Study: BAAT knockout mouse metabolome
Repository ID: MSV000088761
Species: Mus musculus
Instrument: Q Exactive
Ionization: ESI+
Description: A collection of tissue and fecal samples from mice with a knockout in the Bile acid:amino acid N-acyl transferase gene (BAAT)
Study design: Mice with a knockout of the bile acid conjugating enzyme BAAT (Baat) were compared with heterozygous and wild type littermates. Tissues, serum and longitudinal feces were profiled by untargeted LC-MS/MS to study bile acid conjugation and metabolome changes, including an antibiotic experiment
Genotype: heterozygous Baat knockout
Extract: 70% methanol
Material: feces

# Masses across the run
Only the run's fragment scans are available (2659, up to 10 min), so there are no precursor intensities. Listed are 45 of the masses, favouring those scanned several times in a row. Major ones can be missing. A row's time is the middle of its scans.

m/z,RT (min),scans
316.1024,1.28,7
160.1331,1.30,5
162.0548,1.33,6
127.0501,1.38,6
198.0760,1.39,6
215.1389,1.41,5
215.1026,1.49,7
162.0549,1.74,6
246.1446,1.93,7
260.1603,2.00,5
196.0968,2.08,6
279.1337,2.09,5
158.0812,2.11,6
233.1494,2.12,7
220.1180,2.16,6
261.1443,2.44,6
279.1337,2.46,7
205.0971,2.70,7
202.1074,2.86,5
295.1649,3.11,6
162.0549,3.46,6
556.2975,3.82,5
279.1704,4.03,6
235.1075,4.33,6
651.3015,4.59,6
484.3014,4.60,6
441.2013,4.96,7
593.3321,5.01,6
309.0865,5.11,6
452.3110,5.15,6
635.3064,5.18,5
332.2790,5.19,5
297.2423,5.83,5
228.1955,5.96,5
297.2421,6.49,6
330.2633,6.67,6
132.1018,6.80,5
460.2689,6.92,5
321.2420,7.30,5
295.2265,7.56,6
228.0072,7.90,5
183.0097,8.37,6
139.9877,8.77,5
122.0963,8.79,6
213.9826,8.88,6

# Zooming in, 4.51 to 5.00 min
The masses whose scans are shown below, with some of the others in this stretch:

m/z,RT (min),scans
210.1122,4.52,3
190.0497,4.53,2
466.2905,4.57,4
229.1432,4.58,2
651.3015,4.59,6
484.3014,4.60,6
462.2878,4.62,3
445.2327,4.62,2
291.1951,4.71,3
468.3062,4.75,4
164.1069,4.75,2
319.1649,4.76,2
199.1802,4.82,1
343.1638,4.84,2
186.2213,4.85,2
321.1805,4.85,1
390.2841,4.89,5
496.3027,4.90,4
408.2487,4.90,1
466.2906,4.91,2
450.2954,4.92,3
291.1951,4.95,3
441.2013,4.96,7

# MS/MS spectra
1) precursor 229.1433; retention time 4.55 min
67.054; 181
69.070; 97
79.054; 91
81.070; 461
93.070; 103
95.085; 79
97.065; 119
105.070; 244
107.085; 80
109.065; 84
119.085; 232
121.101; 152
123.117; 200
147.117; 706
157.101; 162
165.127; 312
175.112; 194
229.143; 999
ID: Lipid FA 12:2;O2 (C12H20O4, [M+H]+), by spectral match.
Annotated peaks: 229.143 C12H21O4+ precursor; 175.112 C12H15O+ (loss of 3 H2O); 165.127 C11H17O+ (loss of CH2O2 + H2O); 157.101 C12H13+; 147.117 C11H15+; 123.117 C9H15+ (loss of C3H6O4); 121.101 C9H13+ (loss of C3H8O4); 119.085 C9H11+; 109.065 C7H9O+ (loss of C5H12O3); 107.085 C8H11+ (loss of C4H10O4); 105.070 C8H9+; 97.065 C6H9O+ (loss of C6H12O3); 95.085 C7H11+ (loss of C5H10O4); 93.070 C7H9+ (loss of C5H12O4); 81.070 C6H9+ (loss of C6H12O4); 79.054 C6H7+ (loss of C6H14O4); 69.070 C5H9+ (loss of C7H12O4); 67.054 C5H7+ (loss of C7H14O4)

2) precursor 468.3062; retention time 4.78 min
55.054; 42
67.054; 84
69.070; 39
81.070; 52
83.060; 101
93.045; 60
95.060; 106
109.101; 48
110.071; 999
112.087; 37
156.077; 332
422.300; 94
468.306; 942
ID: Likely formula C24H41N3O6 ([M+H]+, ion C24H42N3O6+). Confidence 0.94.
Annotated peaks: 468.306 C24H42N3O6+ precursor; 422.300 C23H40N3O4+ (loss of CH2O2); 156.077 C6H10N3O2+; 110.071 C5H8N3+; 109.101 C8H13+; 95.060 C5H7N2+; 93.045 C5H5N2+; 83.060 C4H7N2+; 81.070 C6H9+; 67.054 C5H7+; 55.054 C4H7+

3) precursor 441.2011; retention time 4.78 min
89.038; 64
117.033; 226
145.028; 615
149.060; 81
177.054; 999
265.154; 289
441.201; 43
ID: Level 3: C24H28N2O6 | [M+H]+ | Diferuloyl putrescine or isomer | O=C(C=Cc1ccc(O)c(OC)c1)NCCCCNC(=O)C=Cc1ccc(O)c(OC)c1.
Annotated peaks: 441.201 C24H29N2O6+ precursor; 265.154 C14H21N2O3+ (loss of C10H8O3); 177.054 C10H9O3+; 149.060 C9H9O2+; 145.028 C9H5O2+; 117.033 C8H5O+

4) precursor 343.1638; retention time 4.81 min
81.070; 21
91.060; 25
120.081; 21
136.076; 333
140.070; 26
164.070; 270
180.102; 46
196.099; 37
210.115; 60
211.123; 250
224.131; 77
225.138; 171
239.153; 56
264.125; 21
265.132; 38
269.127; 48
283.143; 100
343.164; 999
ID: The ion is C19H23N2O4+. May be an in-source fragment. Confidence 0.93.
Annotated peaks: 343.164 C19H23N2O4+ precursor; 283.143 C17H19N2O2+ (loss of C2H4O2); 269.127 C16H17N2O2+ (loss of C3H6O2); 239.153 C16H19N2+ (loss of C3H4O4); 225.138 C15H17N2+ (loss of C4H6O4); 224.131 C15H16N2+•; 211.123 C14H15N2+ (loss of C5H8O4); 210.115 C14H14N2+•; 196.099 C13H12N2+•; 180.102 C10H14NO2+ (loss of C9H9NO2); 164.070 C9H10NO2+ (loss of C10H13NO2); 140.070 C7H10NO2+; 136.076 C8H10NO+; 120.081 C8H10N+; 81.070 C6H9+

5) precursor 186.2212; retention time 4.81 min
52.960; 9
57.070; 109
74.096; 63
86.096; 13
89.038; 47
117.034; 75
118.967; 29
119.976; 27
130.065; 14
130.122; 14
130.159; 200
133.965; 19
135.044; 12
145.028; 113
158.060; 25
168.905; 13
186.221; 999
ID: The ion is C12H28N+. Confidence 1.00. Likely class: Organonitrogen compounds.
Annotated peaks: 186.221 C12H28N+ precursor; 130.159 C8H20N+ (loss of C4H8); 86.096 C5H12N+ (loss of C7H16); 74.096 C4H12N+ (loss of C8H16); 57.070 C4H9+ (loss of C8H19N)

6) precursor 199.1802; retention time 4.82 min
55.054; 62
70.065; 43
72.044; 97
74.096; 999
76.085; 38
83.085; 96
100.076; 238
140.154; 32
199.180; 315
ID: Likely formula C11H22N2O ([M+H]+, ion C11H23N2O+). Confidence 0.96. Likely class: Organic carbonic acids and derivatives.
Candidates for C11H22N2O [M+H]+, with the chance of each: 3-cyclohexyl-1,1-diethylurea, CCN(CC)C(=O)NC1CCCCC1 20%; something else 80%
Annotated peaks: 199.180 C11H23N2O+ precursor; 100.076 C5H10NO+ (loss of C6H13N); 83.085 C6H11+ (loss of C5H12N2O); 74.096 C4H12N+ (loss of C7H11NO); 72.044 C3H6NO+ (loss of C8H17N); 70.065 C4H8N+ (loss of C7H15NO); 55.054 C4H7+ (loss of C7H16N2O)

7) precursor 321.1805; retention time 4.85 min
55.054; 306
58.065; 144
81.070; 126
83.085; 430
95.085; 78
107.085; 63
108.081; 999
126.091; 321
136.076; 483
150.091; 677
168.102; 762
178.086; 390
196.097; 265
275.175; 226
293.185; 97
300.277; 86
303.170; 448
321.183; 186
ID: Likely formula C17H24N2O4 ([M+H]+, ion C17H25N2O4+). Confidence 0.89.
Annotated peaks: 321.183 C17H25N2O4+ precursor; 303.170 C17H23N2O3+ (loss of H2O); 293.185 C16H25N2O3+ (loss of CO); 275.175 C16H23N2O2+ (loss of CH2O2); 196.097 C10H14NO3+ (loss of C7H11NO); 178.086 C10H12NO2+ (loss of C7H13NO2); 168.102 C9H14NO2+ (loss of C8H11NO2); 150.091 C9H12NO+ (loss of C8H13NO3); 136.076 C8H10NO+ (loss of C9H15NO3); 126.091 C7H12NO+ (loss of C10H13NO3); 108.081 C7H10N+; 107.085 C8H11+; 95.085 C7H11+; 83.085 C6H11+; 81.070 C6H9+; 58.065 C3H8N+; 55.054 C4H7+

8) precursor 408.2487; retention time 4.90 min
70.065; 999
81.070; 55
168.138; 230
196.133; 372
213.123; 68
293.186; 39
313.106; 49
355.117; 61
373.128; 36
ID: Likely formula C21H33N3O5 ([M+H]+, ion C21H34N3O5+). Confidence 0.99.
Candidates for C21H33N3O5 [M+H]+, with the chance of each: CC(C)CCC(=O)N1CCCC1C(=O)N1CCCC1C(=O)N1CCCC1C(=O)O (in silico) 20%; something else 80%
Annotated peaks: 213.123 C10H17N2O3+ (loss of C11H17NO2); 196.133 C11H18NO2+; 168.138 C10H18NO+; 81.070 C6H9+; 70.065 C4H8N+

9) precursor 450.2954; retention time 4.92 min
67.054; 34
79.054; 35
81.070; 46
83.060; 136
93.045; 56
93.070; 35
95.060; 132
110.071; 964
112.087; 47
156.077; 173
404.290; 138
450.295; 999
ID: Likely formula C24H39N3O5 ([M+H]+, ion C24H40N3O5+). Confidence 0.78. Likely class: Carboxylic acids and derivatives.
Annotated peaks: 450.295 C24H40N3O5+ precursor; 404.290 C23H38N3O3+ (loss of CH2O2); 156.077 C6H10N3O2+; 112.087 C5H10N3+; 110.071 C5H8N3+; 95.060 C5H7N2+; 93.045 C5H5N2+; 83.060 C4H7N2+; 81.070 C6H9+

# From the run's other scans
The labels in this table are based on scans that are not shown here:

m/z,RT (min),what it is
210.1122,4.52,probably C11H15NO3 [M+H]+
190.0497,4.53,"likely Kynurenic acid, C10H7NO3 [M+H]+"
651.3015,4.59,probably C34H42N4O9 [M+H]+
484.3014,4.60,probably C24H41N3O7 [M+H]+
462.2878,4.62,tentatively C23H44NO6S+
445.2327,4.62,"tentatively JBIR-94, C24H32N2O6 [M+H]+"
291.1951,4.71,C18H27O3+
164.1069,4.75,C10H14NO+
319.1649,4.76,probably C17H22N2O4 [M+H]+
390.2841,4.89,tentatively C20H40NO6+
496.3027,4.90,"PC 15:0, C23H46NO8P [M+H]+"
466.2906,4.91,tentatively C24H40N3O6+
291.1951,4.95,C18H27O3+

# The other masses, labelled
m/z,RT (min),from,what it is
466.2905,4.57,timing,probably [M+H-H2O]+ of the molecule that gives 484.3014 (C24H41N3O7)
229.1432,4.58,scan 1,"putatively FA 12:2;O2, C12H20O4 [M+H]+"
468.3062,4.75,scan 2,probably C24H41N3O6 [M+H]+
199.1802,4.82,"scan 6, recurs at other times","probably C11H22N2O [M+H]+ (perhaps background, or a peak's tail)"
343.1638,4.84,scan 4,probably C19H23N2O4+
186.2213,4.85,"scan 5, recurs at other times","C12H28N+ (perhaps background, or a peak's tail)"
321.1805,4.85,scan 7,probably C17H24N2O4 [M+H]+
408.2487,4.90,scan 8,probably C21H33N3O5 [M+H]+
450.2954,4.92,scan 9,probably C24H39N3O5 [M+H]+
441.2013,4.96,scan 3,"tentatively Diferuloyl putrescine or an isomer, C24H28N2O6 [M+H]+"

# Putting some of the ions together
- At 4.60 min, 2 masses probably come from one molecule, C24H41N3O7: 484.3014 [M+H]+ and 466.2905 [M+H-H2O]+.